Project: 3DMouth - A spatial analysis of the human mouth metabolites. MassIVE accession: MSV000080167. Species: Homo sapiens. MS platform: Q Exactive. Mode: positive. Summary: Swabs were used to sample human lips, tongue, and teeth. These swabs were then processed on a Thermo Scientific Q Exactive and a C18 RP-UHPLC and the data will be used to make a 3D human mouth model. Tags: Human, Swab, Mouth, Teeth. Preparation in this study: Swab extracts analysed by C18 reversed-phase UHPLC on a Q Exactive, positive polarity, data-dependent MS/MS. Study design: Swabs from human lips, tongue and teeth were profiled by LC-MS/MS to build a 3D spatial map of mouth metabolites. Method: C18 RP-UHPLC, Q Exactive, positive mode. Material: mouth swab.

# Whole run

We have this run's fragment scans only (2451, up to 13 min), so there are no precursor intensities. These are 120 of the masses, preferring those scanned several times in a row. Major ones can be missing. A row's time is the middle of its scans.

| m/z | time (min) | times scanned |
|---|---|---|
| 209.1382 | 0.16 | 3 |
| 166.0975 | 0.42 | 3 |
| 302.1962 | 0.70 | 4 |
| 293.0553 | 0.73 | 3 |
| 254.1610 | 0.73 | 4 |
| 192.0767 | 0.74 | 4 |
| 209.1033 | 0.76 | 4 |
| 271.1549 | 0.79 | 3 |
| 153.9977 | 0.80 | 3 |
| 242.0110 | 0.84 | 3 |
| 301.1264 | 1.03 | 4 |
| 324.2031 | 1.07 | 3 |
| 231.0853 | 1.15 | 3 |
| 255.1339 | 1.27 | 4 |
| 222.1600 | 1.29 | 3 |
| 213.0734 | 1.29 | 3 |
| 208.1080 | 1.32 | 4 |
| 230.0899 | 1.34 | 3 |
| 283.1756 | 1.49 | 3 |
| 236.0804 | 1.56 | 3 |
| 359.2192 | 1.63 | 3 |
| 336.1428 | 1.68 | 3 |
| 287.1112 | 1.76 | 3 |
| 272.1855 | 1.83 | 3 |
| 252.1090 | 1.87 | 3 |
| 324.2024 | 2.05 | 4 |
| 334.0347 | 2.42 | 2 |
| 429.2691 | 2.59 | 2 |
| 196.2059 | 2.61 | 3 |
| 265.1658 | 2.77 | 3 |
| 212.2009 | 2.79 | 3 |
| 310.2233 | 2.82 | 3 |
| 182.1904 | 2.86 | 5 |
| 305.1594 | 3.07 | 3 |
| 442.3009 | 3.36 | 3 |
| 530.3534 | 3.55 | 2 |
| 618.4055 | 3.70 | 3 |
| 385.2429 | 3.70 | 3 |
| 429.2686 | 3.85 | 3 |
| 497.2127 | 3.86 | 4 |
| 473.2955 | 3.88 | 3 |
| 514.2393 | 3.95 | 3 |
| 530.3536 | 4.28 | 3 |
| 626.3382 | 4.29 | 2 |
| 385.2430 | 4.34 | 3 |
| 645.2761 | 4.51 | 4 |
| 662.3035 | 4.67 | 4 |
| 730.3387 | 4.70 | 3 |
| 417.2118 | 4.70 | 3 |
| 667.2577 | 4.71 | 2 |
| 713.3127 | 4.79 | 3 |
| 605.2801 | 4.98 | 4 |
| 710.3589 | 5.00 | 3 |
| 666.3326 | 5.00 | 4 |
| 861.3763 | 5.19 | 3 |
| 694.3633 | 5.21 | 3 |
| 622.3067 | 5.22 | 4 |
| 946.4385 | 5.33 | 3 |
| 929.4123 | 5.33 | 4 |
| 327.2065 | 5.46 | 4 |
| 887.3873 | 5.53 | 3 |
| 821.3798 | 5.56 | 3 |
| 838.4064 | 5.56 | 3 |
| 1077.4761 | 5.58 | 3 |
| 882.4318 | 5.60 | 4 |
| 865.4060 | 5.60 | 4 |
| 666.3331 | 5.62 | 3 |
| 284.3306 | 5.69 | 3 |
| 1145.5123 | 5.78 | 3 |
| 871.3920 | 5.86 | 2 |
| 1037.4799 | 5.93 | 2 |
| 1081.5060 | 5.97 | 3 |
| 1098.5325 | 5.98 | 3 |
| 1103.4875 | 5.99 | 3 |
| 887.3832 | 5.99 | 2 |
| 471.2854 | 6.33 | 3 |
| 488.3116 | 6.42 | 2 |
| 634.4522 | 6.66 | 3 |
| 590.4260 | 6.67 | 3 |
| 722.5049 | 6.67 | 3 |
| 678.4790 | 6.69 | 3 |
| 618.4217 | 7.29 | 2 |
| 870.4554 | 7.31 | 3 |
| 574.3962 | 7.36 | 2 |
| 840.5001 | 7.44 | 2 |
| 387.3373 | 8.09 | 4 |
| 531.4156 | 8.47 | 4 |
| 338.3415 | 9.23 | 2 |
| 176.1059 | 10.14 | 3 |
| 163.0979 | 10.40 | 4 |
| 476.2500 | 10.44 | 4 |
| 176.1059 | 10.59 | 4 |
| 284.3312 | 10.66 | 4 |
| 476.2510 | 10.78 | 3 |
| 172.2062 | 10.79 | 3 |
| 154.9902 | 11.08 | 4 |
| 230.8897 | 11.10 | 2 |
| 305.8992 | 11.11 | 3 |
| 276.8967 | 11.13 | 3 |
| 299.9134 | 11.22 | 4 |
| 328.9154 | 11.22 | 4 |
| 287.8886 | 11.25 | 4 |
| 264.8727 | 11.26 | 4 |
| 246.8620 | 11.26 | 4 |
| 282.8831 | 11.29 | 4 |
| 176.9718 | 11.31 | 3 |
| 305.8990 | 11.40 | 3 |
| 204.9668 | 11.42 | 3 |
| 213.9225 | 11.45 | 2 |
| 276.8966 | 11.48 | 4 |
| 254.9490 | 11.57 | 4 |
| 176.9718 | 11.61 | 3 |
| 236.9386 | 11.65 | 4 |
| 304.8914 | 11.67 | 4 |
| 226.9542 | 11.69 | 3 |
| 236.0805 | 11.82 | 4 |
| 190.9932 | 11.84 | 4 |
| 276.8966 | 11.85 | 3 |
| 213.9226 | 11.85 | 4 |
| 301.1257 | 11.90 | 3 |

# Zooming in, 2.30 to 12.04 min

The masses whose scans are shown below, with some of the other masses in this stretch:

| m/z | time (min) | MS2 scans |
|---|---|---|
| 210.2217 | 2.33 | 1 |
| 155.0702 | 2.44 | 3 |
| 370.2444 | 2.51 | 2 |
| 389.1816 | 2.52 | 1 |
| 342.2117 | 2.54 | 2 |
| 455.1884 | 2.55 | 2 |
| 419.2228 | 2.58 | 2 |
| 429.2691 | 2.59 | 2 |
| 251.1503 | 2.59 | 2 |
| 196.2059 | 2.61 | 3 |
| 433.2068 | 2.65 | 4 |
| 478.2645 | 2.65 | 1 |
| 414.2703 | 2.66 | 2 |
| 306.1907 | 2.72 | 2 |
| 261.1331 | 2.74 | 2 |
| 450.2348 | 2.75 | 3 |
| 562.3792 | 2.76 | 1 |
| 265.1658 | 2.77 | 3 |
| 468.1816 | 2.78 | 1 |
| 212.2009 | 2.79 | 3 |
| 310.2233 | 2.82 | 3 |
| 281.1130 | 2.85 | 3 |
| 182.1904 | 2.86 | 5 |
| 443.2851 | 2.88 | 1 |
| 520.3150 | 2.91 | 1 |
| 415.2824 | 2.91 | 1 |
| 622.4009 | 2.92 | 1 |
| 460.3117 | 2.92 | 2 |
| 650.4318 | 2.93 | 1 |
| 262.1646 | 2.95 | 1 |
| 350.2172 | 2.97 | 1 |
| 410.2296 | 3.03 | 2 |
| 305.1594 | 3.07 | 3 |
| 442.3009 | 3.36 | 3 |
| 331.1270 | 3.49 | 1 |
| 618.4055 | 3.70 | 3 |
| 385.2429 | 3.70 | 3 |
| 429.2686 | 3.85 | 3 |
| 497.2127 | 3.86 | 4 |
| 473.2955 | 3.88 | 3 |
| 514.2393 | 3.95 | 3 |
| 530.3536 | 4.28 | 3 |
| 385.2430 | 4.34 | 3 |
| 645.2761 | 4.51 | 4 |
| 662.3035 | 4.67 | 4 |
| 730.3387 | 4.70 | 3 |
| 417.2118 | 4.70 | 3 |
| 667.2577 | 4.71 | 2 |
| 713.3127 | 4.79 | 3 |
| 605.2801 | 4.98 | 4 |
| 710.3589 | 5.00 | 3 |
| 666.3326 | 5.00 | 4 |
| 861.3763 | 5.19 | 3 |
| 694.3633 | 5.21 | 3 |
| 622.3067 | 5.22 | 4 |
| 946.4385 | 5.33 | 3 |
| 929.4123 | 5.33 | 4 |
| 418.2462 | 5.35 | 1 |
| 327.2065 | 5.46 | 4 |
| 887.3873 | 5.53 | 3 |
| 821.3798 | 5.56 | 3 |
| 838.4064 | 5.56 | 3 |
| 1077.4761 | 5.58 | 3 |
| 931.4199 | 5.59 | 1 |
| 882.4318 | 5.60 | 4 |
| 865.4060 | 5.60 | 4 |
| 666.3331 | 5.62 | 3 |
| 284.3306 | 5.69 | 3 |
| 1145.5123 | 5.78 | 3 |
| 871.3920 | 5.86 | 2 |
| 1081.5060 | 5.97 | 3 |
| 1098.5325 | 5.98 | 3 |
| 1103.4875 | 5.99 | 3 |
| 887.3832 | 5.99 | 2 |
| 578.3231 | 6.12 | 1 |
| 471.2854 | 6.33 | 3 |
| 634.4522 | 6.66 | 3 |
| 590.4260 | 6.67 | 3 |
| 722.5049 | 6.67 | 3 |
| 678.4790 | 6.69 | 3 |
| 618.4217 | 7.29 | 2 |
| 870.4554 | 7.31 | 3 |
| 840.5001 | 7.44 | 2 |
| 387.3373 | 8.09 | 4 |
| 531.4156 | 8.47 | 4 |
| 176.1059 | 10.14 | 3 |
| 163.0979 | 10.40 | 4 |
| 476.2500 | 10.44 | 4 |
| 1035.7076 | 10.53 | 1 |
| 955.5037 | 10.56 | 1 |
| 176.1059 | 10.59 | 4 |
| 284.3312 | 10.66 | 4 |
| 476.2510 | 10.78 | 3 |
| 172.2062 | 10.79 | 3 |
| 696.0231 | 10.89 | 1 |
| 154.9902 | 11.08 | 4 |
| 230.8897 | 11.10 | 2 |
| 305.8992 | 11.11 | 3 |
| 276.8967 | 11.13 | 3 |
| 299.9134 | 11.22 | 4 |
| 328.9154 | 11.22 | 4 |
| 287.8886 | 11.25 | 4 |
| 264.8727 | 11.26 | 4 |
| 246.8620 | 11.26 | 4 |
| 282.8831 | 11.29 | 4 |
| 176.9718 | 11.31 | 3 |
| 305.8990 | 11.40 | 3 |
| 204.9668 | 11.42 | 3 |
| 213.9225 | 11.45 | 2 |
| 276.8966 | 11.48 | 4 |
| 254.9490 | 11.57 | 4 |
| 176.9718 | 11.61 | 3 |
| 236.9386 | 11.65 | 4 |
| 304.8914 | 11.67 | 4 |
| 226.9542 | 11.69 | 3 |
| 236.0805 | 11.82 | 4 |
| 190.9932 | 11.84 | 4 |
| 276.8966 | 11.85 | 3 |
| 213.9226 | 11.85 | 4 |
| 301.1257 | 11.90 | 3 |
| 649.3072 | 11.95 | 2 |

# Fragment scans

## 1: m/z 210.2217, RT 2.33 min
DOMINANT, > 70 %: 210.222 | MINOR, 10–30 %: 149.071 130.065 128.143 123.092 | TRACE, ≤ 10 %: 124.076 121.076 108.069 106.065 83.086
The ion is C14H28N+.

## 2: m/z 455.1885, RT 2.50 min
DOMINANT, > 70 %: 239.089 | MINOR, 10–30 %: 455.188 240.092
Ion formula probably C20H32NaO10+. This ion alone may not settle the call. Confidence 0.86.
Fragment ions: 455.188 C20H32NaO10+ (precursor) | 239.089 C10H16NaO5+

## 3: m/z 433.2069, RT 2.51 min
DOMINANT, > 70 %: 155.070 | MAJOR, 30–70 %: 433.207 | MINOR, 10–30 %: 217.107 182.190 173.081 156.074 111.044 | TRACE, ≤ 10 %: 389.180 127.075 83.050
Tentatively 1,4,7,14,17,20-hexaoxacyclohexacosane-8,13,21,26-tetrone, O=C1CCCCC(=O)OCCOCCOC(=O)CCCCC(=O)OCCOCCO1 (C20H32O10, [M+H]+). Confidence 0.67. Likely class: Carboxylic acids and derivatives.
Ranked candidates for C20H32O10 [M+H]+: 1,4,7,14,17,20-hexaoxacyclohexacosane-8,13,21,26-tetrone, O=C1CCCCC(=O)OCCOCCOC(=O)CCCCC(=O)OCCOCCO1: 0.67 | none of these: 0.33
Fragment ions: 433.207 C20H33O10+ (precursor) | 389.180 C18H29O9+ (loss of C2H4O) | 217.107 C10H17O5+ | 127.075 C7H11O2+ | 111.044 C6H7O2+ | 83.050 C5H7O+

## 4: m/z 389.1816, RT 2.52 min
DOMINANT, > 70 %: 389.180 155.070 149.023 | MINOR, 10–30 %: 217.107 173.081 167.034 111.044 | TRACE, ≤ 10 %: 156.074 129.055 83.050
Tentatively 1,4,7,14,17-pentaoxacyclotricosane-8,13,18,23-tetrone, O=C1CCCCC(=O)OCCOC(=O)CCCCC(=O)OCCOCCO1 (C18H28O9, [M+H]+). Confidence 0.65.
Ranked candidates for C18H28O9 [M+H]+: 1,4,7,14,17-pentaoxacyclotricosane-8,13,18,23-tetrone, O=C1CCCCC(=O)OCCOC(=O)CCCCC(=O)OCCOCCO1: 0.65 | none of these: 0.35
Fragment ions: 389.180 C18H29O9+ (precursor) | 217.107 C10H17O5+ (loss of C8H12O4) | 167.034 C8H7O4+ | 149.023 C8H5O3+ | 129.055 C6H9O3+ | 111.044 C6H7O2+ | 83.050 C5H7O+

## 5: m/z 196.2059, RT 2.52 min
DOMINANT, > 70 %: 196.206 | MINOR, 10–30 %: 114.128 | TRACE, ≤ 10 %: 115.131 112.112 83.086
Likely N,N-Dicyclohexylmethylamine, CN(C1CCCCC1)C1CCCCC1 (C13H25N, [M+H]+). Confidence 0.88. Likely class: Organonitrogen compounds.
Ranked candidates for C13H25N [M+H]+: N,N-Dicyclohexylmethylamine, CN(C1CCCCC1)C1CCCCC1: 0.88 | N-hept-6-enylcyclohexanamine, C=CCCCCCNC1CCCCC1: 0.05 | none of these: 0.07
Fragment ions: 196.206 C13H26N+ (precursor) | 114.128 C7H16N+ (*N(C)C1CCCCC1) | 83.086 C6H11+ (*C1CCCCC1)

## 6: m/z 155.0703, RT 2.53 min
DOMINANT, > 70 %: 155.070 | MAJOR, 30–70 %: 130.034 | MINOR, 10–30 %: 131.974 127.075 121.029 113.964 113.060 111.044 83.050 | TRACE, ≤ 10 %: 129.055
The ion is C8H11O3+. May be an in-source fragment. Confidence 0.98.
Fragment ions: 129.055 C6H9O3+ (loss of C2H2) | 127.075 C7H11O2+ (loss of CO) | 121.029 C7H5O2+ | 113.060 C6H9O2+ (loss of C2H2O) | 111.044 C6H7O2+ (loss of C2H4O) | 83.050 C5H7O+ (loss of C3H4O2)

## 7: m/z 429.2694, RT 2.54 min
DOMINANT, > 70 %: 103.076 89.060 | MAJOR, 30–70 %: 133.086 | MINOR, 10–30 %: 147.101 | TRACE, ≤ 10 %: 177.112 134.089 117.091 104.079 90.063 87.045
Likely nonaethylene glycol monomethyl ether, COCCOCCOCCOCCOCCOCCOCCOCCOCCO (C19H40O10, [M+H]+). Confidence 0.76.
Ranked candidates for C19H40O10 [M+H]+: nonaethylene glycol monomethyl ether, COCCOCCOCCOCCOCCOCCOCCOCCOCCO: 0.76 | none of these: 0.24
Fragment ions: 177.112 C8H17O4+ | 147.101 C7H15O3+ (*CCOCCOCCOC) | 103.076 C5H11O2+ (*CCOCCOC) | 89.060 C4H9O2+ | 87.045 C4H7O2+

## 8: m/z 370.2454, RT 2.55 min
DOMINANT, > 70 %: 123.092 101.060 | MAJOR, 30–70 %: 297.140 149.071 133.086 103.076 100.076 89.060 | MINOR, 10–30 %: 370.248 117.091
The ion is C16H36NO8+. A better scan would help confirm this. Confidence 0.96.
Fragment ions: 370.248 C16H36NO8+ (precursor) | 117.091 C6H13O2+ | 103.076 C5H11O2+ | 101.060 C5H9O2+ | 89.060 C4H9O2+

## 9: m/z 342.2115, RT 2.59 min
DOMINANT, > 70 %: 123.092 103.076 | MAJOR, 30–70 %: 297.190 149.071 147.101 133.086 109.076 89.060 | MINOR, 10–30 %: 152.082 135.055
Ion formula probably C14H32NO8+. A better scan would help confirm this.

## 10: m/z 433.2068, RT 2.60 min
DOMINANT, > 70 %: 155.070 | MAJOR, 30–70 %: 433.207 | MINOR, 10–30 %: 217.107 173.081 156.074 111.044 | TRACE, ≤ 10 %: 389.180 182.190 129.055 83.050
Tentatively 1,4,7,14,17,20-hexaoxacyclohexacosane-8,13,21,26-tetrone, O=C1CCCCC(=O)OCCOCCOC(=O)CCCCC(=O)OCCOCCO1 (C20H32O10, [M+H]+). Confidence 0.67. Likely class: Carboxylic acids and derivatives.
Ranked candidates for C20H32O10 [M+H]+: 1,4,7,14,17,20-hexaoxacyclohexacosane-8,13,21,26-tetrone, O=C1CCCCC(=O)OCCOCCOC(=O)CCCCC(=O)OCCOCCO1: 0.67 | none of these: 0.33
Fragment ions: 433.207 C20H33O10+ (precursor) | 389.180 C18H29O9+ (loss of C2H4O) | 217.107 C10H17O5+ | 129.055 C6H9O3+ | 111.044 C6H7O2+ | 83.050 C5H7O+

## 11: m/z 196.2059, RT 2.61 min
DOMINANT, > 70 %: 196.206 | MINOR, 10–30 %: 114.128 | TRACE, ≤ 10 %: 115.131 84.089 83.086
Likely N,N-Dicyclohexylmethylamine, CN(C1CCCCC1)C1CCCCC1 (C13H25N, [M+H]+). Confidence 0.88. Likely class: Organonitrogen compounds.
Ranked candidates for C13H25N [M+H]+: N,N-Dicyclohexylmethylamine, CN(C1CCCCC1)C1CCCCC1: 0.88 | N-hept-6-enylcyclohexanamine, C=CCCCCCNC1CCCCC1: 0.05 | none of these: 0.07
Fragment ions: 196.206 C13H26N+ (precursor) | 114.128 C7H16N+ (*N(C)C1CCCCC1) | 83.086 C6H11+ (*C1CCCCC1)

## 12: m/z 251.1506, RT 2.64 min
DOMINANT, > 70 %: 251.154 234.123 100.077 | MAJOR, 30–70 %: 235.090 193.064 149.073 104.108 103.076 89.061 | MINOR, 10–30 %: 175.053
Ion C12H19N4O2+, likely [M+H]+ of C12H18N4O2; structure open. Confidence 0.92. Likely class: Benzene and substituted derivatives. A better scan would help confirm this.
Fragment ions: 251.154 C12H19N4O2+ (precursor) | 234.123 C12H16N3O2+ (loss of NH3) | 149.073 C8H9N2O+ (loss of C4H10N2O) | 104.108 C5H14NO+ (loss of C7H5N3O) | 103.076 C5H11O2+ (loss of C7H8N4) | 100.077 C5H10NO+ (loss of C7H9N3O)

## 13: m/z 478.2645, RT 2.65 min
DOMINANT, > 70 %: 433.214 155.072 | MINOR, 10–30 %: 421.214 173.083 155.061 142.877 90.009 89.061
The ion is C20H41NNaO10+. This ion alone may not settle the call. Confidence 0.92.
Fragment ions: 89.061 C4H9O2+

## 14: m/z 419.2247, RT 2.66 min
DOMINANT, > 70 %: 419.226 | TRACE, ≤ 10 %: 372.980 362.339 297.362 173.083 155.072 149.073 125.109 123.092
The ion is C18H36NaO9+. This ion alone may not settle the call.

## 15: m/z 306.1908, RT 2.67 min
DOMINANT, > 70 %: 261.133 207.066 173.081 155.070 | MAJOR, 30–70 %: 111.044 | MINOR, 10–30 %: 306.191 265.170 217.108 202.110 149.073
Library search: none. Tentative formulas, best first: C14H28NO6+ 0.56. Under C14H28NO6+: assigned ions: 261.133 C12H21O6+, 217.108 C10H17O5+, 111.044 C6H7O2+. Losses from the precursor: C2H7N to 261.133.

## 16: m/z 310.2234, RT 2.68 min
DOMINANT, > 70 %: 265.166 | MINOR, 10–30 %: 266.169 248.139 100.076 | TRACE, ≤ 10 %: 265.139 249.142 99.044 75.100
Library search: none. No confident formula. Losses from the precursor: C2H7N to 265.166.

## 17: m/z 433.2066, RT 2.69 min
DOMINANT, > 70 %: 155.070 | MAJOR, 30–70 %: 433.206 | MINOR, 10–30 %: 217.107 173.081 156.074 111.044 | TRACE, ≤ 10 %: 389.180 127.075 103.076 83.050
Tentatively 1,4,7,14,17,20-hexaoxacyclohexacosane-8,13,21,26-tetrone, O=C1CCCCC(=O)OCCOCCOC(=O)CCCCC(=O)OCCOCCO1 (C20H32O10, [M+H]+). Confidence 0.67. Likely class: Carboxylic acids and derivatives.
Ranked candidates for C20H32O10 [M+H]+: 1,4,7,14,17,20-hexaoxacyclohexacosane-8,13,21,26-tetrone, O=C1CCCCC(=O)OCCOCCOC(=O)CCCCC(=O)OCCOCCO1: 0.67 | none of these: 0.33
Fragment ions: 433.206 C20H33O10+ (precursor) | 389.180 C18H29O9+ (loss of C2H4O) | 217.107 C10H17O5+ | 127.075 C7H11O2+ | 111.044 C6H7O2+ | 103.076 C5H11O2+ | 83.050 C5H7O+

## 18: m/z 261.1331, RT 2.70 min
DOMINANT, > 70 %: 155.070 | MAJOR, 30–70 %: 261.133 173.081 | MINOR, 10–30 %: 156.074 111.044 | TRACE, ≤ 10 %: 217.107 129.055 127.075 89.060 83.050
Reads as magnesium adduct ion (MgC12H19N3O2+). Confidence 0.65.

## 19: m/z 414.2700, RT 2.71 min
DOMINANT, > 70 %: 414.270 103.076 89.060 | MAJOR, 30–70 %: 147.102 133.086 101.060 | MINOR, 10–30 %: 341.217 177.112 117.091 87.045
Ion C18H40NO9+, likely [M+NH4]+ of C18H36O9; structure open. A better scan would help confirm this. Confidence 0.77.
Ranked candidates for C18H36O9 [M+NH4]+: CCOC(=O)CCOCCOCCOCCOCCOCCOCCOC: 0.13 | COCCOCCOCCOCCOCCOCCOCCOCCC=O: 0.03 | COCCOCCOCCOCCOCCOCCOCCOCC1CO1: 0.03 | none of these: 0.81
Fragment ions: 414.270 C18H40NO9+ (precursor) | 341.217 C15H33O8+ (loss of C3H7NO) | 177.112 C8H17O4+ | 147.102 C7H15O3+ | 117.091 C6H13O2+ | 103.076 C5H11O2+ | 101.060 C5H9O2+ | 89.060 C4H9O2+ | 87.045 C4H7O2+

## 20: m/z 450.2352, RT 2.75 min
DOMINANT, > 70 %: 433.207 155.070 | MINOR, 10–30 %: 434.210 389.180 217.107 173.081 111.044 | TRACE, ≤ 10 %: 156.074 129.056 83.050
Likely 1,4,7,14,17,20-hexaoxacyclohexacosane-8,13,21,26-tetrone, O=C1CCCCC(=O)OCCOCCOC(=O)CCCCC(=O)OCCOCCO1 (C20H32O10, [M+NH4]+). Confidence 0.74.
Ranked candidates for C20H32O10 [M+NH4]+: 1,4,7,14,17,20-hexaoxacyclohexacosane-8,13,21,26-tetrone, O=C1CCCCC(=O)OCCOCCOC(=O)CCCCC(=O)OCCOCCO1: 0.74 | none of these: 0.26
Fragment ions: 433.207 C20H33O10+ (loss of NH3) | 389.180 C18H29O9+ (loss of C2H7NO) | 217.107 C10H17O5+ | 111.044 C6H7O2+ | 83.050 C5H7O+

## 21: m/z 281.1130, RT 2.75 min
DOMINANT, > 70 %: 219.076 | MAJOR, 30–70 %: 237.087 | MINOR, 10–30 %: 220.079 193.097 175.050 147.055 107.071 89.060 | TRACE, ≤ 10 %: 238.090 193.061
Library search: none. Tentative formulas, best first: C13H17N2O5+ 0.61. The first would be C13H16N2O5 as [M+H]+. Under C13H17N2O5+: peaks explained: 237.087 C11H13N2O4+, 219.076 C11H11N2O3+, 193.097 C10H13N2O2+, 193.061 C9H9N2O3+, 175.050 C9H7N2O2+, 147.055 C8H7N2O+, 107.071 C4H11O3+, 89.060 C4H9O2+.

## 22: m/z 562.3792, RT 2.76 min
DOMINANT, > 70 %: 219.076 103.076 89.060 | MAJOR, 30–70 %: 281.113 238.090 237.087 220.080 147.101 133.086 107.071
Ion formula probably C25H56NO12+. The call may need more than this one scan. Confidence 0.60.
Fragment ions: 147.101 C7H15O3+ | 107.071 C4H11O3+ | 103.076 C5H11O2+ | 89.060 C4H9O2+

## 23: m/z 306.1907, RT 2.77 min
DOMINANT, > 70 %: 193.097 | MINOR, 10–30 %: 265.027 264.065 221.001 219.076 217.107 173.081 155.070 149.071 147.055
Ion formula probably C14H28NO6+. A better scan would help confirm this. Some main peaks are unassigned, so the spectrum may be mixed.

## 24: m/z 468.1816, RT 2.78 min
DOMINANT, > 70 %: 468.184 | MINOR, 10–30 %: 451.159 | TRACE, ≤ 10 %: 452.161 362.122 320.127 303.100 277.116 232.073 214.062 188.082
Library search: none. Tentative formulas, best first: C21H30N3O7S+ 0.24. Losses from the precursor: NH3 to 451.159.

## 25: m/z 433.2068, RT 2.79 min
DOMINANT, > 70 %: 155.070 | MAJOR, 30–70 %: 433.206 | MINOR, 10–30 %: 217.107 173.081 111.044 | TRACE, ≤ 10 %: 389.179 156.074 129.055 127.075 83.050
Tentatively 1,4,7,14,17,20-hexaoxacyclohexacosane-8,13,21,26-tetrone, O=C1CCCCC(=O)OCCOCCOC(=O)CCCCC(=O)OCCOCCO1 (C20H32O10, [M+H]+). Confidence 0.67. Likely class: Carboxylic acids and derivatives.
Ranked candidates for C20H32O10 [M+H]+: 1,4,7,14,17,20-hexaoxacyclohexacosane-8,13,21,26-tetrone, O=C1CCCCC(=O)OCCOCCOC(=O)CCCCC(=O)OCCOCCO1: 0.67 | none of these: 0.33
Fragment ions: 433.206 C20H33O10+ (precursor) | 389.179 C18H29O9+ (loss of C2H4O) | 217.107 C10H17O5+ | 129.055 C6H9O3+ | 127.075 C7H11O2+ | 111.044 C6H7O2+ | 83.050 C5H7O+

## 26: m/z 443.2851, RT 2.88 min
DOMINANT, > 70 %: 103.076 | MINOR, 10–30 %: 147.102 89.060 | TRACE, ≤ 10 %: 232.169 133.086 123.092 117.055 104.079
Tentatively COCCOCCOCCOCCOCCOCCOCCOCCOCCOC (C20H42O10, [M+H]+). Confidence 0.57. Likely class: Organooxygen compounds.
Ranked candidates for C20H42O10 [M+H]+: COCCOCCOCCOCCOCCOCCOCCOCCOCCOC: 0.57 | none of these: 0.43
Fragment ions: 147.102 C7H15O3+ | 103.076 C5H11O2+ | 89.060 C4H9O2+

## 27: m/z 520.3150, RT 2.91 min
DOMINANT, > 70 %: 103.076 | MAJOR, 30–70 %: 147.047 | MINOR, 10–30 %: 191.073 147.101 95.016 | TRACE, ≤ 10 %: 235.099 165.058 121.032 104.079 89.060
Ion formula probably C22H50NO10S+. Confidence 0.85.
Fragment ions: 191.073 C8H15O3S+ | 165.058 C6H13O3S+ | 147.101 C7H15O3+ | 147.047 C6H11O2S+ | 121.032 C4H9O2S+ | 103.076 C5H11O2+ | 95.016 C2H7O2S+ | 89.060 C4H9O2+

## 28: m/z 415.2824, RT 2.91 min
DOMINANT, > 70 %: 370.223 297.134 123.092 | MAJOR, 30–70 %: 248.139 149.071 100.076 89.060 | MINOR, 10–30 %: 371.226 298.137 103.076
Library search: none. No confident formula. Losses from the precursor: C2H7N to 370.223. Small ions: 89.060 C4H9O2+. Possible markers: 89.060 (polyethylene glycol unit).

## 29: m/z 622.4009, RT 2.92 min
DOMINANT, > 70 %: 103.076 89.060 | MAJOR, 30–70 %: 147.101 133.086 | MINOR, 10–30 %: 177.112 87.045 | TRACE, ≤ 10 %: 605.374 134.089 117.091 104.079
Tentatively COCCOCCOCCOCCOCCOCCOCCOCCOCCOCCOCCOCCOCCO (C27H56O14, [M+NH4]+). Confidence 0.65. Likely class: Organooxygen compounds.
Ranked candidates for C27H56O14 [M+NH4]+: COCCOCCOCCOCCOCCOCCOCCOCCOCCOCCOCCOCCOCCO: 0.65 | none of these: 0.35
Fragment ions: 605.374 C27H57O14+ (loss of NH3) | 177.112 C8H17O4+ | 147.101 C7H15O3+ | 117.091 C6H13O2+ | 103.076 C5H11O2+ | 89.060 C4H9O2+ | 87.045 C4H7O2+

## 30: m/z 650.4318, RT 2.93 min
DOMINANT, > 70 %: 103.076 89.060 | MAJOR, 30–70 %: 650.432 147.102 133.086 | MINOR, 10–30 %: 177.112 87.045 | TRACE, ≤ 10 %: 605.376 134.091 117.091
Ion C29H64NO14+, likely [M+NH4]+ of C29H60O14; structure open. Confidence 0.86. Likely class: Organooxygen compounds.
Fragment ions: 650.432 C29H64NO14+ (precursor) | 605.376 C27H57O14+ (loss of C2H7N) | 177.112 C8H17O4+ | 147.102 C7H15O3+ | 117.091 C6H13O2+ | 103.076 C5H11O2+ | 89.060 C4H9O2+ | 87.045 C4H7O2+

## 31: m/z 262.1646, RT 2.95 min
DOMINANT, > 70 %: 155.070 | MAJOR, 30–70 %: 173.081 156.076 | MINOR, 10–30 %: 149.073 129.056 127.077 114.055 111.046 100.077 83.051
Ion formula probably C12H24NO5+. Some main peaks are unassigned, so the spectrum may be mixed.

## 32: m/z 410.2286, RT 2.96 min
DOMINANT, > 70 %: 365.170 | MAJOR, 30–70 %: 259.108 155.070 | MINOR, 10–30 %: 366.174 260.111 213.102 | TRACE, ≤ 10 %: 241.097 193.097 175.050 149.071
Ion formula probably C20H32N3O6+. Confidence 0.53.
Fragment ions: 365.170 C18H25N2O6+ (loss of C2H7N) | 213.102 C13H13N2O+ | 193.097 C10H13N2O2+ | 175.050 C9H7N2O2+ | 149.071 C8H9N2O+

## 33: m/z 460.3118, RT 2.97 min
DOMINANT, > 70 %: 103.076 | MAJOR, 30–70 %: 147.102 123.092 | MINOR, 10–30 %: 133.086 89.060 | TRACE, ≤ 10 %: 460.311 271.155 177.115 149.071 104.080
Appears at about the same time as scan 26, and together they fit one molecule, C20H42O10, as [M+H]+ there and [M+NH4]+ here. Tentatively COCCOCCOCCOCCOCCOCCOCCOCCOCCOC (C20H42O10, [M+NH4]+). Confidence 0.66. Likely class: Organooxygen compounds.
Ranked candidates for C20H42O10 [M+NH4]+: COCCOCCOCCOCCOCCOCCOCCOCCOCCOC: 0.66 | none of these: 0.34
Fragment ions: 460.311 C20H46NO10+ (precursor) | 147.102 C7H15O3+ | 103.076 C5H11O2+ | 89.060 C4H9O2+

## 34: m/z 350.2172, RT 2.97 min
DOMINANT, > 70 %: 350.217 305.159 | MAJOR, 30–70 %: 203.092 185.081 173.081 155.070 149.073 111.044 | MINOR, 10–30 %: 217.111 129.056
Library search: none. Tentative formulas, best first: C16H32NO7+ 0.57. Under C16H32NO7+: peaks explained: 305.159 C14H25O7+, 203.092 C9H15O5+, 185.081 C9H13O4+, 129.056 C6H9O3+, 111.044 C6H7O2+. Losses from the precursor: C2H7N to 305.159.

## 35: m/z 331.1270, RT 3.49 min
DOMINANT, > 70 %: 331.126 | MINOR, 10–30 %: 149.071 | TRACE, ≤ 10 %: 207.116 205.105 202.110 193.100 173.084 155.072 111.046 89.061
The ion is C15H20N2NaO5+. This ion alone may not settle the call. Confidence 0.91.
Fragment ions: 331.126 C15H20N2NaO5+ (precursor) | 149.071 C8H9N2O+ (loss of C7H11NaO4) | 111.046 C6H7O2+ | 89.061 C4H9O2+

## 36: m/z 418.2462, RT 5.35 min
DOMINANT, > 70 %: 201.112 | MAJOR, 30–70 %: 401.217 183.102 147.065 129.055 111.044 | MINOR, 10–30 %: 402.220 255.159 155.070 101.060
Reads as magnesium adduct ion (MgC17H38N4O4S+). Confidence 0.56.

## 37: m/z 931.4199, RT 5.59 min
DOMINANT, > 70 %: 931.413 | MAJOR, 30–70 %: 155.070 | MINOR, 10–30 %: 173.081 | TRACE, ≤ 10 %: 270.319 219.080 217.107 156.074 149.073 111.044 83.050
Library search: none. No confident formula.

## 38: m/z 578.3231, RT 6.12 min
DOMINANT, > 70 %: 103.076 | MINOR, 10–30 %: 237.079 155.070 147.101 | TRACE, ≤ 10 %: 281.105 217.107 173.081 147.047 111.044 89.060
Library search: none. No confident formula. Small ions: 89.060 C4H9O2+.

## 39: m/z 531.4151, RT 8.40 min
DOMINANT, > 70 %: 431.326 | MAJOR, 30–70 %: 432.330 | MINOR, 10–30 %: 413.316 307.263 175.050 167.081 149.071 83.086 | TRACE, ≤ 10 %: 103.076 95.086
Ion C32H55N2O4+, likely [M+H]+ of C32H54N2O4; structure open. Confidence 0.90.
Fragment ions: 431.326 C26H43N2O3+ (loss of C6H12O) | 413.316 C26H41N2O2+ (loss of C6H14O2) | 175.050 C9H7N2O2+ | 167.081 C8H11N2O2+ | 149.071 C8H9N2O+ | 103.076 C5H11O2+ | 95.086 C7H11+ | 83.086 C6H11+

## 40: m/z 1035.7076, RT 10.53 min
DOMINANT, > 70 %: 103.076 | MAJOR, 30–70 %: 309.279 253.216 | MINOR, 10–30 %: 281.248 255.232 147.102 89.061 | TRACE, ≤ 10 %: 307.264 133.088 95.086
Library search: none. No confident formula. Small ions: 95.086 C7H11+, 89.061 C4H9O2+.

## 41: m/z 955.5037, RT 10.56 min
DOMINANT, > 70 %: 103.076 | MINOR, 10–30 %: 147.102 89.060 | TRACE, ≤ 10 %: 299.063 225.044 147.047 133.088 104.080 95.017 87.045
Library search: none. No confident formula. Small ions: 89.060 C4H9O2+, 87.045 C4H7O2+.

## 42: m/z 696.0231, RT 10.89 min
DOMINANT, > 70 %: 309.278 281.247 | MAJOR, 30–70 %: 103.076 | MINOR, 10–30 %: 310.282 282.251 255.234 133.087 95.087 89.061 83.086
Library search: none. No confident formula. Small ions: 95.087 C7H11+, 89.061 C4H9O2+, 83.086 C6H11+. Possible markers: 89.061 (polyethylene glycol unit).

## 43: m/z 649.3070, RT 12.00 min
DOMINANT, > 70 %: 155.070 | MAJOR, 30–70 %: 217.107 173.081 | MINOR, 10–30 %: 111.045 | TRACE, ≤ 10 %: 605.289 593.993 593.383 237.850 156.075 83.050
Ion formula probably C30H49O15+. Confidence 0.66.
Ranked candidates for C30H48O15 [M+H]+: O=C1CCCCC(=O)OCCOCCOC(=O)CCCCC(=O)OCCOCCOC(=O)CCCCC(=O)OCCOCCO1 (in silico): 0.22 | none of these: 0.78
Fragment ions: 217.107 C10H17O5+ | 111.045 C6H7O2+ | 83.050 C5H7O+

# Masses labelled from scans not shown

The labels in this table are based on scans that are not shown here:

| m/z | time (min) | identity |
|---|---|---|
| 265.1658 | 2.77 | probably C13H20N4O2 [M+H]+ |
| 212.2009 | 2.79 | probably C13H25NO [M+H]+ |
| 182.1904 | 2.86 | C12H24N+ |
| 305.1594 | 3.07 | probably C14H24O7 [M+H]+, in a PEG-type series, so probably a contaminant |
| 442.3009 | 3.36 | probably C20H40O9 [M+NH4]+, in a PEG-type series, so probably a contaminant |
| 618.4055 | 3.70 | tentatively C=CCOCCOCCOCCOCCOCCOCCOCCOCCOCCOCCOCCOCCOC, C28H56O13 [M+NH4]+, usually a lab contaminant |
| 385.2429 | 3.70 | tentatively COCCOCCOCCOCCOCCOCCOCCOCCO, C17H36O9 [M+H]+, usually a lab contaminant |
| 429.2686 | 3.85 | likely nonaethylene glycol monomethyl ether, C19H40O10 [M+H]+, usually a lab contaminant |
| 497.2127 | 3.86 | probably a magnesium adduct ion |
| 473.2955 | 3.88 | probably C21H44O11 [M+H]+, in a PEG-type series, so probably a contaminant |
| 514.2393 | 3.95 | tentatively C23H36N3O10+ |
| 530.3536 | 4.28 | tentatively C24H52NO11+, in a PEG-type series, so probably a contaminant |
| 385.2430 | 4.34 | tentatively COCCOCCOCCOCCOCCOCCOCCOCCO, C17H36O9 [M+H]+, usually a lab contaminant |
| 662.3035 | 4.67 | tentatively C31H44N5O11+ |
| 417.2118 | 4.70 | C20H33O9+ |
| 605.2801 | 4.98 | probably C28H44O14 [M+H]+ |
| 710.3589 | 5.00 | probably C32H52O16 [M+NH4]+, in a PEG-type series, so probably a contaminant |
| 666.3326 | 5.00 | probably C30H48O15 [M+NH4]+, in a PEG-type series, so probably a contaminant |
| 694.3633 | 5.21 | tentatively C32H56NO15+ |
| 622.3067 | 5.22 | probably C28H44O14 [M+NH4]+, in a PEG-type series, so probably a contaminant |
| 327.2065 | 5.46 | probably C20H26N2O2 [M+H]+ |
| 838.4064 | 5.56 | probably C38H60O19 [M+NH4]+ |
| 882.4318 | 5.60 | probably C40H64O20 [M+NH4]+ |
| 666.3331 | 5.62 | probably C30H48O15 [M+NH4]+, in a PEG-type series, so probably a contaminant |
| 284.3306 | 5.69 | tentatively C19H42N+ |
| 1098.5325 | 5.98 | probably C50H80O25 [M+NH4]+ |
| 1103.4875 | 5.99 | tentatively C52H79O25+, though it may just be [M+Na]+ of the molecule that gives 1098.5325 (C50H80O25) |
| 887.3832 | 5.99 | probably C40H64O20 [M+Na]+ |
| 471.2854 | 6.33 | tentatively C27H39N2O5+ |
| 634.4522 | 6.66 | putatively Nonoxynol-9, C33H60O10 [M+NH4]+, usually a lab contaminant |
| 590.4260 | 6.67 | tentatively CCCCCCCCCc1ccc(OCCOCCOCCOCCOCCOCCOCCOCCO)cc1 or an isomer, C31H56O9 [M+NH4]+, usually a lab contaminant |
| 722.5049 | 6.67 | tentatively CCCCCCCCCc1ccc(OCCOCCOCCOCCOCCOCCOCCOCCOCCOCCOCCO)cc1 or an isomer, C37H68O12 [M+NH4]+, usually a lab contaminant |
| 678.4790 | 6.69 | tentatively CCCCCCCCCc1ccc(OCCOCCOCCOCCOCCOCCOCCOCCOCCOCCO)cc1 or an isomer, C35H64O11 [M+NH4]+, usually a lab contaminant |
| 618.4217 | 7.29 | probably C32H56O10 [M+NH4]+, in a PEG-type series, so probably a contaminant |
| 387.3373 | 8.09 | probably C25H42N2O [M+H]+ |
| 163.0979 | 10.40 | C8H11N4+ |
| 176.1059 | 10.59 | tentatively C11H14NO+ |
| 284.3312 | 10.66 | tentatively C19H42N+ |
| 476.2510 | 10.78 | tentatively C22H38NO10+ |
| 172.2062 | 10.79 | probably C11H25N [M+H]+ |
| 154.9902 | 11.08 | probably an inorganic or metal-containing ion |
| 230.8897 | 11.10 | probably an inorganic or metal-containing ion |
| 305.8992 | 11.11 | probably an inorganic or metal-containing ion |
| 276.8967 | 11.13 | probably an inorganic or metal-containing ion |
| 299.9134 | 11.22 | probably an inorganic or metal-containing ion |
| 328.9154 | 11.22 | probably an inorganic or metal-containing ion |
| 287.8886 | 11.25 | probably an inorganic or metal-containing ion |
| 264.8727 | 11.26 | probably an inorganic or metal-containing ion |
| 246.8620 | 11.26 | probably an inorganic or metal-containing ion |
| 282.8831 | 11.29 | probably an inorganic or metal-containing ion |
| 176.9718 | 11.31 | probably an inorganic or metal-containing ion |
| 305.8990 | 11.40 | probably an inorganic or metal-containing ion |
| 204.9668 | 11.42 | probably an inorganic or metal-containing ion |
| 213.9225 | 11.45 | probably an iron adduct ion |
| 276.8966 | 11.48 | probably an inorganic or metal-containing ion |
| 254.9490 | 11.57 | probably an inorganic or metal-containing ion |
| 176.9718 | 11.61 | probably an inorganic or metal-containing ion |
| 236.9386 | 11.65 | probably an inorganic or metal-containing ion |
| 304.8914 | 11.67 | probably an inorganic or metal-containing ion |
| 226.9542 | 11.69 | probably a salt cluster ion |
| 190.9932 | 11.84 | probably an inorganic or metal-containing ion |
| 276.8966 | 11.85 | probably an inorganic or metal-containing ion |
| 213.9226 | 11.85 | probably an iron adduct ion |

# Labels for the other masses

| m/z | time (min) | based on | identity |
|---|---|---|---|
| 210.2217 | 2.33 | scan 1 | probably C14H28N+ |
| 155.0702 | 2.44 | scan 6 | C8H11O3+ |
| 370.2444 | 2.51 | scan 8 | probably C16H36NO8+ |
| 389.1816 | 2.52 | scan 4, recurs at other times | tentatively 1,4,7,14,17-pentaoxacyclotricosane-8,13,18,23-tetrone, C18H28O9 [M+H]+, usually a lab contaminant (perhaps background, or a peak's tail) |
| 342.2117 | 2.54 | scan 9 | tentatively C14H32NO8+, in a PEG-type series, so probably a contaminant |
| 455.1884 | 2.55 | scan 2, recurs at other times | tentatively C20H32NaO10+ (perhaps background, or a peak's tail) |
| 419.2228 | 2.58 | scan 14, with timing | probably [M+Na]+ of the molecule that gives 414.2703 (C18H36O9) |
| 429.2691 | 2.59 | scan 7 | likely nonaethylene glycol monomethyl ether, C19H40O10 [M+H]+, usually a lab contaminant |
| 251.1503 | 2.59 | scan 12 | probably C12H18N4O2 [M+H]+ |
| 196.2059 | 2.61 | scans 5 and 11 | likely N,N-Dicyclohexylmethylamine, C13H25N [M+H]+, usually a lab contaminant |
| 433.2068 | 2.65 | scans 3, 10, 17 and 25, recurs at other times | tentatively 1,4,7,14,17,20-hexaoxacyclohexacosane-8,13,21,26-tetrone, C20H32O10 [M+H]+, usually a lab contaminant (perhaps background, or a peak's tail) |
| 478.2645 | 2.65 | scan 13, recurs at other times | probably C20H41NNaO10+ (perhaps background, or a peak's tail) |
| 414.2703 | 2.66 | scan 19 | probably C18H36O9 [M+NH4]+ |
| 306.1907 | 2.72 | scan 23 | tentatively C14H28NO6+ (the spectrum may be mixed), in a PEG-type series, so probably a contaminant |
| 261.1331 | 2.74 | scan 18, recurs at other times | probably a magnesium adduct ion (perhaps background, or a peak's tail) |
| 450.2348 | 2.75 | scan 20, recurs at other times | likely 1,4,7,14,17,20-hexaoxacyclohexacosane-8,13,21,26-tetrone, C20H32O10 [M+NH4]+, usually a lab contaminant (perhaps background, or a peak's tail) |
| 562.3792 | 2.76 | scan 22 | tentatively C25H56NO12+, in a PEG-type series, so probably a contaminant |
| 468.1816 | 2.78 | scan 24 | unknown |
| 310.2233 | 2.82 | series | probably a PEG-type polymer or detergent, one of a series with steps of C2H4O |
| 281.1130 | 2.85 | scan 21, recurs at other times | unknown (perhaps background, or a peak's tail) |
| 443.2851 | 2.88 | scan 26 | tentatively COCCOCCOCCOCCOCCOCCOCCOCCOCCOC, C20H42O10 [M+H]+, usually a lab contaminant |
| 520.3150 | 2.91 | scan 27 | tentatively C22H50NO10S+ |
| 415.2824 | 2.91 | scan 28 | unknown |
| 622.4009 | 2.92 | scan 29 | tentatively COCCOCCOCCOCCOCCOCCOCCOCCOCCOCCOCCOCCOCCO, C27H56O14 [M+NH4]+, usually a lab contaminant |
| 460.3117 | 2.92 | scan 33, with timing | probably [M+NH4]+ of the molecule that gives 443.2851 (tentatively COCCOCCOCCOCCOCCOCCOCCOCCOCCOC), usually a lab contaminant |
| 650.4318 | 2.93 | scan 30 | probably C29H60O14 [M+NH4]+, in a PEG-type series, so probably a contaminant |
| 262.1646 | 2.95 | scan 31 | tentatively C12H24NO5+ (the spectrum may be mixed), in a PEG-type series, so probably a contaminant |
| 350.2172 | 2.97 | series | probably a PEG-type polymer or detergent, one of a series with steps of C2H4O |
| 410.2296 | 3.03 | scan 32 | tentatively C20H32N3O6+ |
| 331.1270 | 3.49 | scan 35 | probably C15H20N2NaO5+ |
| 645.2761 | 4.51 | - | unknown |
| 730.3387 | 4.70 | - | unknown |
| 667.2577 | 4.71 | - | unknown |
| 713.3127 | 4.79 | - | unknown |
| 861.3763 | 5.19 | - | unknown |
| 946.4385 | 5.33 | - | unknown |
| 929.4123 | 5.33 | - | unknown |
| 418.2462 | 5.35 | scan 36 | probably a magnesium adduct ion |
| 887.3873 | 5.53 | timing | probably [M+Na]+ of the molecule that gives 882.4318 (C40H64O20) |
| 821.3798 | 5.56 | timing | probably [M+H]+ of the molecule that gives 838.4064 (C38H60O19) |
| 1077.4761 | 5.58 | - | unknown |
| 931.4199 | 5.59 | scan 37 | unknown |
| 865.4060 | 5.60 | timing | probably [M+H]+ of the molecule that gives 882.4318 (C40H64O20) |
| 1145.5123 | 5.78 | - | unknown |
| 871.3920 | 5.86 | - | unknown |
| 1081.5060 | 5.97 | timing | probably [M+H]+ of the molecule that gives 1098.5325 (C50H80O25) |
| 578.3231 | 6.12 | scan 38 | unknown |
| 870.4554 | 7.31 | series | probably a PEG-type polymer or detergent, one of a series with steps of C2H4O |
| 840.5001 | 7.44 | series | probably a PEG-type polymer or detergent, one of a series with steps of C2H4O |
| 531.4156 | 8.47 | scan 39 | probably C32H54N2O4 [M+H]+ |
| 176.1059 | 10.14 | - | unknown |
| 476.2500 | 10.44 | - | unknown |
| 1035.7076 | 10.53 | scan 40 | unknown |
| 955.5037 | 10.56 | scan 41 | unknown |
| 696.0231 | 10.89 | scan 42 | unknown |
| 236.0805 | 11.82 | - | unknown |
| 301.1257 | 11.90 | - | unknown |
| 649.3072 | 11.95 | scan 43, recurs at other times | tentatively C30H49O15+ (perhaps background, or a peak's tail) |

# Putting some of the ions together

- At 2.66 min, 2 masses probably come from one molecule, C18H36O9: 414.2703 [M+NH4]+ and 419.2228 [M+Na]+.
- At 2.88 min, 2 masses probably come from one molecule, tentatively COCCOCCOCCOCCOCCOCCOCCOCCOCCOC (C20H42O10), usually a lab contaminant: 443.2851 [M+H]+ and 460.3117 [M+NH4]+.
- At 5.56 min, 2 masses probably come from one molecule, C38H60O19: 838.4064 [M+NH4]+ and 821.3798 [M+H]+.
- At 5.60 min, 3 masses probably come from one molecule, C40H64O20: 882.4318 [M+NH4]+, 865.4060 [M+H]+ and 887.3873 [M+Na]+.
- At 5.98 min, 2 masses probably come from one molecule, C50H80O25: 1098.5325 [M+NH4]+ and 1081.5060 [M+H]+.